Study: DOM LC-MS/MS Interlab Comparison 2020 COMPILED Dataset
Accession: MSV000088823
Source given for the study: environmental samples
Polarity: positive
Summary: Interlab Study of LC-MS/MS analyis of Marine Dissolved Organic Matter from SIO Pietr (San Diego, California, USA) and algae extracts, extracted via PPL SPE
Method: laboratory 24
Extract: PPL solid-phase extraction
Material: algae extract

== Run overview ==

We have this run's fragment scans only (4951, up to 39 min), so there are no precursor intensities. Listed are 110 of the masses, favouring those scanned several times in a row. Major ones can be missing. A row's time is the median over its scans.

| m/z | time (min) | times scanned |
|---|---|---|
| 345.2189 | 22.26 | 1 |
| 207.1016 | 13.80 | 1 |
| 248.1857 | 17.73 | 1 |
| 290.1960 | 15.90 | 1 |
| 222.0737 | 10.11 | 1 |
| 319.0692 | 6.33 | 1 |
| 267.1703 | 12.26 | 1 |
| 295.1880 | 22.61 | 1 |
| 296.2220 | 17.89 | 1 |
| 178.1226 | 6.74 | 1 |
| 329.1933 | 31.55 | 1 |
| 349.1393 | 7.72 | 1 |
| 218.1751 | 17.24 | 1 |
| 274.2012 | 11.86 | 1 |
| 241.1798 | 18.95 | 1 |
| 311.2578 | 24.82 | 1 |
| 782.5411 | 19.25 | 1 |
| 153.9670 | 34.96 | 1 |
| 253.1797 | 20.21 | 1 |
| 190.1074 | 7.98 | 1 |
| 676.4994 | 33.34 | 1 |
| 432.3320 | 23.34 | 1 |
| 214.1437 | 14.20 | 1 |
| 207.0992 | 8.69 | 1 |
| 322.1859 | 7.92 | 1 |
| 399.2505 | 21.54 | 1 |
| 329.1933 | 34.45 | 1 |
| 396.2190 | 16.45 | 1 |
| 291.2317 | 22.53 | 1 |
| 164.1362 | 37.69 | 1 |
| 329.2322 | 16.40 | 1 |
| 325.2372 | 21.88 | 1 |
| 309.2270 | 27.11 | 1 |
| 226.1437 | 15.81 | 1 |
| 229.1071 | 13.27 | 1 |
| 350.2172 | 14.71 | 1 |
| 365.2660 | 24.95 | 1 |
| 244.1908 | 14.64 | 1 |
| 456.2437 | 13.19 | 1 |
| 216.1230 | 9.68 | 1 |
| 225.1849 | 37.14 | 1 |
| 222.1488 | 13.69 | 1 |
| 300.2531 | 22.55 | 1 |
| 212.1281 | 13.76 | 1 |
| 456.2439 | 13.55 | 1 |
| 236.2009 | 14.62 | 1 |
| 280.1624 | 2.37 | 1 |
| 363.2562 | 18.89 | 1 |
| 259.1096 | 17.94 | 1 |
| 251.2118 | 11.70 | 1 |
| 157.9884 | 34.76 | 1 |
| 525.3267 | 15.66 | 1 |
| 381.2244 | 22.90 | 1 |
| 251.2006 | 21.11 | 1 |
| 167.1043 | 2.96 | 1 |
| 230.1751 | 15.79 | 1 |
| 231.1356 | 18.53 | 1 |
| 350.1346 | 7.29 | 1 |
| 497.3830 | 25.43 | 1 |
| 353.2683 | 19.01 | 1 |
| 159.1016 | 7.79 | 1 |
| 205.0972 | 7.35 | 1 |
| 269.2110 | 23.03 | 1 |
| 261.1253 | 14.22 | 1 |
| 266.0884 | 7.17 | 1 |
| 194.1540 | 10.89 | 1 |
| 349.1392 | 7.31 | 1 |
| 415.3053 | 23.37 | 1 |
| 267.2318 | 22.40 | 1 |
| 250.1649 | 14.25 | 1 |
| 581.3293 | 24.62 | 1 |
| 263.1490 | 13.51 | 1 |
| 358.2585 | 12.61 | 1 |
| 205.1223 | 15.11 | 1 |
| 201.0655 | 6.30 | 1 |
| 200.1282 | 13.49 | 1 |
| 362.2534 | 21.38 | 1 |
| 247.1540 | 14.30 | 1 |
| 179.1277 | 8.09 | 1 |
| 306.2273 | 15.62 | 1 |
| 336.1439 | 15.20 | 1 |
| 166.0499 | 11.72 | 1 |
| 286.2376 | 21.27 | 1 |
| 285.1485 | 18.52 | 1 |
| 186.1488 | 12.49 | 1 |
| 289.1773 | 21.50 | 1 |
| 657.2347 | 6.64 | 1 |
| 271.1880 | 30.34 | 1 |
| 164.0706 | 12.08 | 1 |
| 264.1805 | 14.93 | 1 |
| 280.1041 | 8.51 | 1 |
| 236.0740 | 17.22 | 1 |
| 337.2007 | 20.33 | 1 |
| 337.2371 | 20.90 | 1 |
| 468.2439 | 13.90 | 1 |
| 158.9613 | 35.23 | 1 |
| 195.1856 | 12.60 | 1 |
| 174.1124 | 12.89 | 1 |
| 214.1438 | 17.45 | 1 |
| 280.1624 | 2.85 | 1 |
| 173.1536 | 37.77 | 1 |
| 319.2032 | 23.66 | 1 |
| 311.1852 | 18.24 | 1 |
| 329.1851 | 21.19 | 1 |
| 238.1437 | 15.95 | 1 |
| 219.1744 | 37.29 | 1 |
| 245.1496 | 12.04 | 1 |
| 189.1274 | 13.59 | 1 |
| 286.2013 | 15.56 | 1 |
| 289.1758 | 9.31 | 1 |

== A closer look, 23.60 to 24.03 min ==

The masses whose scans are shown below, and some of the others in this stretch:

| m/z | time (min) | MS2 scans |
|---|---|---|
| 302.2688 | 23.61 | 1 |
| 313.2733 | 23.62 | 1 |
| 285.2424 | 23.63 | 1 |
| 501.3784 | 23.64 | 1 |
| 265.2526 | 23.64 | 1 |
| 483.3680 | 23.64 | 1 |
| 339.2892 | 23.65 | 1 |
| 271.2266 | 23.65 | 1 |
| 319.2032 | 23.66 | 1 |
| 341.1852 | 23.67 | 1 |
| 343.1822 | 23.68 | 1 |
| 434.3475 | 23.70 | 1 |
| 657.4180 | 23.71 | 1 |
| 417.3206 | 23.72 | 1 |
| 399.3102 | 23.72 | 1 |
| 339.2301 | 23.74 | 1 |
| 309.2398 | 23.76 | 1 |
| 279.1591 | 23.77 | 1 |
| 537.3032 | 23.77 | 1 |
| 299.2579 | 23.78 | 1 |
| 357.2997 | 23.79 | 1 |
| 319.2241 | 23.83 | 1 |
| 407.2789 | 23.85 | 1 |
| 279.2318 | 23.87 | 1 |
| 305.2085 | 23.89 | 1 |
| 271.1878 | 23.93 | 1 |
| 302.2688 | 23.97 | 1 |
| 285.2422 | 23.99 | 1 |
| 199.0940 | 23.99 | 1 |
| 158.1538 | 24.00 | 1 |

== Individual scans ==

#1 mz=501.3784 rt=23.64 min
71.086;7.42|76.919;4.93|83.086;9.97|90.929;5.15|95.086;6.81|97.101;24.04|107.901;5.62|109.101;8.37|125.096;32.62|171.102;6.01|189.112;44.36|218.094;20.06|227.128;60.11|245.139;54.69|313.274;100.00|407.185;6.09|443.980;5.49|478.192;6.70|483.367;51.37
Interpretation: Ion formula probably C28H53O7+.
Annotated peaks:
  71.086 = C5H11+
  83.086 = C6H11+
  95.086 = C7H11+
  97.101 = C7H13+
  109.101 = C8H13+
  125.096 = C8H13O+
  171.102 = C9H15O3+
  189.112 = C9H17O4+
  218.094 = C13H14O3+•
  227.128 = C12H19O4+
  245.139 = C12H21O5+
  313.274 = C19H37O3+
  483.367 = C28H51O6+ (loss of H2O)

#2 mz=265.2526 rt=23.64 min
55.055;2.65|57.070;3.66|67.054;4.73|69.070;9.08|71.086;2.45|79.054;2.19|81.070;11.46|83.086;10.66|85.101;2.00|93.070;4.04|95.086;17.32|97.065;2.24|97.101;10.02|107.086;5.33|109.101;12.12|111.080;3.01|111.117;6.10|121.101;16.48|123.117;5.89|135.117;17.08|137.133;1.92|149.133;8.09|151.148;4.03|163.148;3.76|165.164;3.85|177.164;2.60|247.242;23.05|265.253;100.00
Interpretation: Ion formula C18H33O+; adduct and structure open. Class: Fatty Acyls.
Annotated peaks:
  55.055 = C4H7+
  57.070 = C4H9+
  67.054 = C5H7+
  69.070 = C5H9+
  71.086 = C5H11+
  79.054 = C6H7+
  81.070 = C6H9+
  83.086 = C6H11+
  85.101 = C6H13+
  93.070 = C7H9+
  95.086 = C7H11+
  97.065 = C6H9O+
  97.101 = C7H13+
  107.086 = C8H11+
  109.101 = C8H13+
  111.080 = C7H11O+
  111.117 = C8H15+
  123.117 = C9H15+
  135.117 = C10H15+
  137.133 = C10H17+
  149.133 = C11H17+
  151.148 = C11H19+
  163.148 = C12H19+
  165.164 = C12H21+
  177.164 = C13H21+ (loss of C5H12O)
  247.242 = C18H31+ (loss of H2O)
  265.253 = precursor

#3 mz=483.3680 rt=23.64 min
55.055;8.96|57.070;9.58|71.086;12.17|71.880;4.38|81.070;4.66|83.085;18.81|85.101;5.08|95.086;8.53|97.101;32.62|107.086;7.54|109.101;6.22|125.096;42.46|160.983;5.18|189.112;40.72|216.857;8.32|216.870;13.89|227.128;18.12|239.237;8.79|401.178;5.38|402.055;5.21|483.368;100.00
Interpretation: Ion formula probably C28H51O6+.
Annotated peaks:
  55.055 = C4H7+
  57.070 = C4H9+
  71.086 = C5H11+
  81.070 = C6H9+
  83.085 = C6H11+
  85.101 = C6H13+
  95.086 = C7H11+
  97.101 = C7H13+
  107.086 = C8H11+
  109.101 = C8H13+
  125.096 = C8H13O+
  189.112 = C9H17O4+
  227.128 = C12H19O4+
  239.237 = C16H31O+
  483.368 = precursor

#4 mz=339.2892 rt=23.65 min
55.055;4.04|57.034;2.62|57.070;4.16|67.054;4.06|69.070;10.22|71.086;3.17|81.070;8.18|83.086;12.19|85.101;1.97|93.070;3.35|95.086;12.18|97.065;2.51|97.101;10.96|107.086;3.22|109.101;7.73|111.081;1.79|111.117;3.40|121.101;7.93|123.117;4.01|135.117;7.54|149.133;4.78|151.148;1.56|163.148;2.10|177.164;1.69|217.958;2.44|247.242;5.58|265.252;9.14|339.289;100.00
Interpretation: Ion formula C21H39O3+; adduct and structure open. Class: Glycerolipids.
Annotated peaks:
  55.055 = C4H7+
  57.034 = C3H5O+
  57.070 = C4H9+
  67.054 = C5H7+
  69.070 = C5H9+
  71.086 = C5H11+
  81.070 = C6H9+
  83.086 = C6H11+
  85.101 = C6H13+
  93.070 = C7H9+
  95.086 = C7H11+
  97.065 = C6H9O+
  97.101 = C7H13+
  107.086 = C8H11+
  109.101 = C8H13+
  111.081 = C7H11O+
  111.117 = C8H15+
  123.117 = C9H15+
  135.117 = C10H15+
  149.133 = C11H17+
  151.148 = C11H19+
  163.148 = C12H19+
  177.164 = C13H21+
  247.242 = C18H31+ (loss of C3H8O3)
  265.252 = C18H33O+ (loss of C3H6O2)
  339.289 = precursor

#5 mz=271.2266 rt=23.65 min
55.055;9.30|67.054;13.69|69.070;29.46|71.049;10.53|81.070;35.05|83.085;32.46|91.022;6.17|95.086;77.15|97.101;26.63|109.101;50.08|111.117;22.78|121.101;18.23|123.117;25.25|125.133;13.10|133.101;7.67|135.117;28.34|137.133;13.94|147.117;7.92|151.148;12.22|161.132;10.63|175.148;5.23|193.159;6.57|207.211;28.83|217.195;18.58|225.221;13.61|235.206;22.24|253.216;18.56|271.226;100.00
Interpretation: Ion formula C16H31O3+; adduct and structure open.
Annotated peaks:
  55.055 = C4H7+
  67.054 = C5H7+
  69.070 = C5H9+
  71.049 = C4H7O+
  81.070 = C6H9+
  83.085 = C6H11+
  95.086 = C7H11+
  97.101 = C7H13+
  109.101 = C8H13+
  111.117 = C8H15+
  123.117 = C9H15+
  125.133 = C9H17+
  133.101 = C10H13+
  135.117 = C10H15+
  137.133 = C10H17+
  147.117 = C11H15+
  151.148 = C11H19+
  175.148 = C13H19+
  193.159 = C13H21O+
  207.211 = C15H27+ (loss of CH2O2 + H2O)
  217.195 = C16H25+ (loss of 3 H2O)
  225.221 = C15H29O+ (loss of CH2O2)
  235.206 = C16H27O+ (loss of 2 H2O)
  253.216 = C16H29O2+ (loss of H2O)
  271.226 = precursor

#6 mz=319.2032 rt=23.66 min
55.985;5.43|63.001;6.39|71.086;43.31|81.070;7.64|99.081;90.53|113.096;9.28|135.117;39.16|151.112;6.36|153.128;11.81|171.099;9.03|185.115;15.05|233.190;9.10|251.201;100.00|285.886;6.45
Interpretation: Candidate ion formulas, none certain: C16H32O4P+, score 0.45. Low-mass fragments fit 153.128 C10H17O+, 151.112 C10H15O+, 135.117 C10H15+, 113.096 C7H13O+, 99.081 C6H11O+, 81.070 C6H9+, 71.086 C5H11+.

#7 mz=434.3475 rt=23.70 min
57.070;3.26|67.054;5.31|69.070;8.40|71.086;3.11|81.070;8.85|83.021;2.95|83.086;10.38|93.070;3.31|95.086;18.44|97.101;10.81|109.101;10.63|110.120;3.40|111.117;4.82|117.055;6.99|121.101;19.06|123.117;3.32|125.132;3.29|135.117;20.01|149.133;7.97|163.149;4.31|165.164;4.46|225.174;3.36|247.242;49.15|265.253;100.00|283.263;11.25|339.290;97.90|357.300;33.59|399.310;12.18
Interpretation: C23H48NO6+; most likely C23H44O6 as [M+NH4]+. No structure assigned.
Annotated peaks:
  67.054 = C5H7+
  69.070 = C5H9+
  81.070 = C6H9+
  83.086 = C6H11+
  95.086 = C7H11+
  97.101 = C7H13+
  109.101 = C8H13+
  111.117 = C8H15+
  117.055 = C5H9O3+
  135.117 = C10H15+
  149.133 = C11H17+
  163.149 = C12H19+
  165.164 = C12H21+
  283.263 = C18H35O2+
  339.290 = C21H39O3+
  357.300 = C21H41O4+ (loss of C2H7NO2)
  399.310 = C23H43O5+ (loss of H2O + NH3)

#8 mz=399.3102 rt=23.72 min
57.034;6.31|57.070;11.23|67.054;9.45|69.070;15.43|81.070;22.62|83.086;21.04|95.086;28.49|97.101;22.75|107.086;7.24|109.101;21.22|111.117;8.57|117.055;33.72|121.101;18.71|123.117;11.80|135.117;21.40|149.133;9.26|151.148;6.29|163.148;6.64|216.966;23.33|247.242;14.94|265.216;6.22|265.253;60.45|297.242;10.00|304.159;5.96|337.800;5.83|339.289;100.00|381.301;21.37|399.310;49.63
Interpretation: Elutes with scan 7, and together they fit one molecule, C23H44O6, as [M+NH4]+ there and [M+H-H2O]+ here. So this ion is probably C23H43O5+.
Annotated peaks:
  57.034 = C3H5O+
  57.070 = C4H9+
  67.054 = C5H7+
  69.070 = C5H9+
  81.070 = C6H9+
  83.086 = C6H11+
  95.086 = C7H11+
  97.101 = C7H13+
  107.086 = C8H11+
  109.101 = C8H13+
  111.117 = C8H15+
  117.055 = C5H9O3+
  123.117 = C9H15+
  135.117 = C10H15+
  149.133 = C11H17+
  151.148 = C11H19+
  163.148 = C12H19+
  247.242 = C18H31+
  265.216 = C17H29O2+
  265.253 = C18H33O+
  297.242 = C18H33O3+
  339.289 = C21H39O3+ (loss of C2H4O2)
  381.301 = C23H41O4+ (loss of H2O)
  399.310 = precursor

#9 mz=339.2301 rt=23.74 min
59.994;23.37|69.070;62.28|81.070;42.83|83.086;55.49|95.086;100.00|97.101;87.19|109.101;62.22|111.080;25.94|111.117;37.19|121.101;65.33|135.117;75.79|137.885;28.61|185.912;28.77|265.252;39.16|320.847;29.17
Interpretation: Low-mass fragments fit 135.117 C10H15+, 111.117 C8H15+, 109.101 C8H13+, 97.101 C7H13+, 95.086 C7H11+, 83.086 C6H11+, 81.070 C6H9+, 69.070 C5H9+.

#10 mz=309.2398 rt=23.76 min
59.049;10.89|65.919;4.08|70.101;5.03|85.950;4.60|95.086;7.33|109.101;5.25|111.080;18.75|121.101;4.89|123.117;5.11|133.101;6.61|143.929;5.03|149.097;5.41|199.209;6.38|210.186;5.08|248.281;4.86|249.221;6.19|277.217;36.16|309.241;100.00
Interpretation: Low-mass fragments fit 109.101 C8H13+, 95.086 C7H11+, 59.049 C3H7O+.

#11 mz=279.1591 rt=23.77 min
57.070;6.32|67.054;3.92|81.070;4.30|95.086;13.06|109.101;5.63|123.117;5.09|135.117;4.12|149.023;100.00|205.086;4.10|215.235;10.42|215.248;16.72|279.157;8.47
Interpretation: C16H23O4+; most likely C16H22O4 as [M+H]+. No structure assigned. Class: Benzene and substituted derivatives.
Annotated peaks:
  57.070 = C4H9+
  81.070 = C6H9+
  95.086 = C7H11+
  109.101 = C8H13+
  123.117 = C9H15+
  135.117 = C10H15+
  149.023 = C8H5O3+
  205.086 = C12H13O3+ (loss of C4H10O)
  279.157 = precursor

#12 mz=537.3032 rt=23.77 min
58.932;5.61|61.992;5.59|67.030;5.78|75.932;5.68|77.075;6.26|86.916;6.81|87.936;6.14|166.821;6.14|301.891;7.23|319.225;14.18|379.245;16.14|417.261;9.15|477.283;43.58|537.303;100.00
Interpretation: Ion formula probably C27H46NaO9+. The call may need more than this one scan.

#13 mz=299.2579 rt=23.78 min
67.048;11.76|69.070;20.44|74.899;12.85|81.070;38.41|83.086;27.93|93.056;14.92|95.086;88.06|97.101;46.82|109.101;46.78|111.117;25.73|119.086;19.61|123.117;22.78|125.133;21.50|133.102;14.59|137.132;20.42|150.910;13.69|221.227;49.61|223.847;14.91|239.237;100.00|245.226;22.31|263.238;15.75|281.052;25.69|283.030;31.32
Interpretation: C18H35O3+; most likely C18H34O3 as [M+H]+. No structure assigned.
Annotated peaks:
  69.070 = C5H9+
  81.070 = C6H9+
  83.086 = C6H11+
  95.086 = C7H11+
  97.101 = C7H13+
  109.101 = C8H13+
  111.117 = C8H15+
  119.086 = C9H11+
  123.117 = C9H15+
  125.133 = C9H17+
  133.102 = C10H13+
  137.132 = C10H17+
  221.227 = C16H29+ (loss of C2H6O3)
  239.237 = C16H31O+ (loss of C2H4O2)
  245.226 = C18H29+ (loss of 3 H2O)
  263.238 = C18H31O+ (loss of 2 H2O)

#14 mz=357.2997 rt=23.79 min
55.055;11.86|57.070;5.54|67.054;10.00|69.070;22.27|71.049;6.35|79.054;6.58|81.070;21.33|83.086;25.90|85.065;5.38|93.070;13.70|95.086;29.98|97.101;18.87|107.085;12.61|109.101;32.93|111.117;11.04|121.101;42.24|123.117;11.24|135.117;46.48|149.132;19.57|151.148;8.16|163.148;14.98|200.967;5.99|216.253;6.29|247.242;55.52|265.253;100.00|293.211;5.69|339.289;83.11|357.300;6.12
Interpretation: [M+H]+ of MG 18:1, C21H40O4; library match, given at the level the spectrum supports. The chain is known only by its carbons and double bonds.
Annotated peaks:
  55.055 = C4H7+
  57.070 = C4H9+
  67.054 = C5H7+
  69.070 = C5H9+
  79.054 = C6H7+
  81.070 = C6H9+
  83.086 = C6H11+
  93.070 = C7H9+
  95.086 = C7H11+
  97.101 = C7H13+
  107.085 = C8H11+
  109.101 = C8H13+
  111.117 = C8H15+
  123.117 = C9H15+
  135.117 = C10H15+
  149.132 = C11H17+
  151.148 = C11H19+
  163.148 = C12H19+
  247.242 = C18H31+
  265.253 = C18H33O+ (loss of C3H8O3)
  339.289 = C21H39O3+ (loss of H2O)
  357.300 = precursor

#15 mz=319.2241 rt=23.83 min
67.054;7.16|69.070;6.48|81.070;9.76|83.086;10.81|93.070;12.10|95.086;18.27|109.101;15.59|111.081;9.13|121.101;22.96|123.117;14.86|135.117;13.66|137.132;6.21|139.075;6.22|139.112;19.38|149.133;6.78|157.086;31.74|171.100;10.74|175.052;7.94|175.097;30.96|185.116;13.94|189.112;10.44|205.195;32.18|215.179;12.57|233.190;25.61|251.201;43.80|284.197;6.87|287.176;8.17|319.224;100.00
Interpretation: Candidate ion formulas, none certain: C18H32NaO3+, score 0.11. Low-mass fragments fit 157.086 C8H13O3+, 149.133 C11H17+, 139.112 C9H15O+, 137.132 C10H17+, 135.117 C10H15+, 123.117 C9H15+, 111.081 C7H11O+, 109.101 C8H13+, 95.086 C7H11+, 93.070 C7H9+, 83.086 C6H11+, 81.070 C6H9+, 69.070 C5H9+, 67.054 C5H7+.

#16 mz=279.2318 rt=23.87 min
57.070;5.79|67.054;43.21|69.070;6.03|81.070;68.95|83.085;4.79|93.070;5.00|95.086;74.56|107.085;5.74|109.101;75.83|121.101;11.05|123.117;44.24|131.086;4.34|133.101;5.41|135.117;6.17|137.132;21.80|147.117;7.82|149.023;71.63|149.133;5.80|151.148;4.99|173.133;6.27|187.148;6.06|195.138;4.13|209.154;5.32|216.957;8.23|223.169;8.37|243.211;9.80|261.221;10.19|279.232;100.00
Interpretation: Ion formula C18H31O2+; adduct and structure open.
Annotated peaks:
  57.070 = C4H9+
  67.054 = C5H7+
  69.070 = C5H9+
  81.070 = C6H9+
  83.085 = C6H11+
  93.070 = C7H9+
  95.086 = C7H11+
  107.085 = C8H11+
  109.101 = C8H13+
  123.117 = C9H15+
  131.086 = C10H11+
  133.101 = C10H13+
  135.117 = C10H15+
  137.132 = C10H17+
  147.117 = C11H15+
  149.133 = C11H17+
  151.148 = C11H19+
  195.138 = C12H19O2+ (loss of C6H12)
  209.154 = C13H21O2+ (loss of C5H10)
  223.169 = C14H23O2+ (loss of C4H8)
  243.211 = C18H27+ (loss of 2 H2O)
  261.221 = C18H29O+ (loss of H2O)
  279.232 = precursor

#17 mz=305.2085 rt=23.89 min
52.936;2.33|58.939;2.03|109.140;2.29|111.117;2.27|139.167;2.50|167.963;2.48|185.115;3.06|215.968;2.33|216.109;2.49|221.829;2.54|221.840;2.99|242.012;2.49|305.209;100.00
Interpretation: Ion formula C17H30NaO3+; adduct and structure open. Another ion of the same compound would help confirm this.

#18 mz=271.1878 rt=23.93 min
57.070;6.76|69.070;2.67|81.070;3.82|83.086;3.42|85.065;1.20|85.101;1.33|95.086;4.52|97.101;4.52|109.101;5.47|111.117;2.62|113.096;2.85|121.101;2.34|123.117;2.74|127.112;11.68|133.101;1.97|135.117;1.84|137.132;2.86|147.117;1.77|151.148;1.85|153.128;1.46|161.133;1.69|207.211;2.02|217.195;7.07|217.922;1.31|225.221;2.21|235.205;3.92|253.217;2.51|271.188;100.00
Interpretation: C13H28NaO4+; most likely C13H28O4 as [M+Na]+. No structure assigned. Class: Organooxygen compounds. Another ion of the same compound would help confirm this.
Annotated peaks:
  57.070 = C4H9+
  69.070 = C5H9+
  81.070 = C6H9+
  83.086 = C6H11+
  85.065 = C5H9O+
  85.101 = C6H13+
  95.086 = C7H11+
  97.101 = C7H13+
  109.101 = C8H13+
  111.117 = C8H15+
  113.096 = C7H13O+
  123.117 = C9H15+
  127.112 = C8H15O+
  133.101 = C10H13+
  135.117 = C10H15+
  137.132 = C10H17+
  147.117 = C11H15+
  151.148 = C11H19+
  153.128 = C10H17O+
  161.133 = C12H17+
  271.188 = precursor

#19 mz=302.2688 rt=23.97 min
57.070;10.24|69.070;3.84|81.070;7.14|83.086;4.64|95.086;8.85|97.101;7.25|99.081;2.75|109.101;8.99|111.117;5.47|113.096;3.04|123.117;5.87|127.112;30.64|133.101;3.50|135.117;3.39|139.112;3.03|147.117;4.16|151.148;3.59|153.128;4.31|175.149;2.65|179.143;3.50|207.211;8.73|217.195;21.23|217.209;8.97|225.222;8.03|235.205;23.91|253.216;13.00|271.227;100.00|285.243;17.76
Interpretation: Ion formula C17H36NO3+; adduct and structure open.
Annotated peaks:
  57.070 = C4H9+
  81.070 = C6H9+
  83.086 = C6H11+
  95.086 = C7H11+
  97.101 = C7H13+
  109.101 = C8H13+
  111.117 = C8H15+
  123.117 = C9H15+
  127.112 = C8H15O+
  147.117 = C11H15+
  153.128 = C10H17O+
  207.211 = C15H27+
  217.195 = C16H25+
  225.222 = C15H29O+ (loss of C2H7NO2)
  235.205 = C16H27O+
  253.216 = C16H29O2+
  271.227 = C16H31O3+ (loss of CH5N)
  285.243 = C17H33O3+ (loss of NH3)

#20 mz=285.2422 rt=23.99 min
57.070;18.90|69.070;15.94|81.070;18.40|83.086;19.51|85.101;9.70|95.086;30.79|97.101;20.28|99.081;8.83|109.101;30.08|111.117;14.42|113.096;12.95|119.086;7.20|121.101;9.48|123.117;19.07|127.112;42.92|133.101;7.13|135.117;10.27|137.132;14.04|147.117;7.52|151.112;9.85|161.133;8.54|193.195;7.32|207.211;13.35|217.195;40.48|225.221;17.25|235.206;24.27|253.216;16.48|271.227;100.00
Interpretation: Ion formula C17H33O3+; adduct and structure open.
Annotated peaks:
  57.070 = C4H9+
  69.070 = C5H9+
  81.070 = C6H9+
  83.086 = C6H11+
  85.101 = C6H13+
  95.086 = C7H11+
  97.101 = C7H13+
  99.081 = C6H11O+
  109.101 = C8H13+
  111.117 = C8H15+
  113.096 = C7H13O+
  119.086 = C9H11+
  123.117 = C9H15+
  127.112 = C8H15O+
  133.101 = C10H13+
  135.117 = C10H15+
  137.132 = C10H17+
  147.117 = C11H15+
  151.112 = C10H15O+
  193.195 = C14H25+ (loss of C3H8O3)
  207.211 = C15H27+ (loss of C2H6O3)
  217.195 = C16H25+
  225.221 = C15H29O+ (loss of C2H4O2)
  235.206 = C16H27O+
  253.216 = C16H29O2+ (loss of CH4O)
  271.227 = C16H31O3+ (loss of CH2)

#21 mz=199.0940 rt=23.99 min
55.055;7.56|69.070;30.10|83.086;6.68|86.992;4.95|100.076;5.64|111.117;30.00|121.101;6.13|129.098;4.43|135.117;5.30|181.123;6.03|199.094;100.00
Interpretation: Ion formula probably C8H16NaO4+.
Annotated peaks:
  55.055 = C4H7+
  69.070 = C5H9+
  83.086 = C6H11+
  199.094 = precursor

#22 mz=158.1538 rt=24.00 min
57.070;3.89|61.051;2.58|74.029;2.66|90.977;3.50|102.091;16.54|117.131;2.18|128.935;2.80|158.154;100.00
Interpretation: C9H20NO+; most likely C9H19NO as [M+H]+. No structure assigned.
Annotated peaks:
  57.070 = C4H9+
  102.091 = C5H12NO+ (loss of C4H8)
  158.154 = precursor

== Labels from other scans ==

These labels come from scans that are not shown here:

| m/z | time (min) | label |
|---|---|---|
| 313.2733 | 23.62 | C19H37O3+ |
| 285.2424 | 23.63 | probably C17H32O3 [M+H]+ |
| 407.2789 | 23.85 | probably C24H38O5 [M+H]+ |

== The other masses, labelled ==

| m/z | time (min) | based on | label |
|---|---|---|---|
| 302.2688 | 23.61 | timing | probably [M+NH4]+ of the molecule that gives 285.2424 (C17H32O3) |
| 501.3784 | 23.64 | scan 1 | tentatively C28H53O7+ |
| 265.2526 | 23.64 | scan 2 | C18H33O+ |
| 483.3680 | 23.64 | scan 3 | tentatively C28H51O6+ |
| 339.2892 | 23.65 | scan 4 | C21H39O3+ |
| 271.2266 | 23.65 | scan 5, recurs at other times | C16H31O3+ (perhaps background, or a peak's tail) |
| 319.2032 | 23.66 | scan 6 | unassigned |
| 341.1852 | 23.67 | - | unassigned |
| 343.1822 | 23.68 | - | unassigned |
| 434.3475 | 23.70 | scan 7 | probably C23H44O6 [M+NH4]+ |
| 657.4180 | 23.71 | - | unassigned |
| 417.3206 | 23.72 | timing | probably [M+H]+ of the molecule that gives 434.3475 (C23H44O6) |
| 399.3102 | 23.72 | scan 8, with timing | probably [M+H-H2O]+ of the molecule that gives 434.3475 (C23H44O6) |
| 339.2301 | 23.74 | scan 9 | unassigned |
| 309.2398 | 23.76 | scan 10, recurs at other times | unassigned (perhaps background, or a peak's tail) |
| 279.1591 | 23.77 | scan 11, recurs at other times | probably C16H22O4 [M+H]+ (perhaps background, or a peak's tail) |
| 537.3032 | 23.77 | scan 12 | tentatively C27H46NaO9+ |
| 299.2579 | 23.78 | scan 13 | probably C18H34O3 [M+H]+ |
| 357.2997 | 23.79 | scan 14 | putatively MG 18:1, C21H40O4 [M+H]+ |
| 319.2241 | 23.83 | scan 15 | unassigned |
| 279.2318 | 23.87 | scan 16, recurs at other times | C18H31O2+ (perhaps background, or a peak's tail) |
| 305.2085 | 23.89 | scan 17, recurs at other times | probably C17H30NaO3+ (perhaps background, or a peak's tail) |
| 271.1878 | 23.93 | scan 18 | probably C13H28O4 [M+Na]+ |
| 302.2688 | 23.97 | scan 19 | C17H36NO3+ |
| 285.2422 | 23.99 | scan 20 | C17H33O3+ |
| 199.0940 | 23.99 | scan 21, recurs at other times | tentatively C8H16NaO4+ (perhaps background, or a peak's tail) |
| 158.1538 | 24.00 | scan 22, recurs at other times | probably C9H19NO [M+H]+ (perhaps background, or a peak's tail) |

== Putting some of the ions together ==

- At 23.63 min, 2 masses probably come from one molecule, C17H32O3: 285.2424 [M+H]+ and 302.2688 [M+NH4]+.
- At 23.70 min, 3 masses probably come from one molecule, C23H44O6: 434.3475 [M+NH4]+, 417.3206 [M+H]+ and 399.3102 [M+H-H2O]+.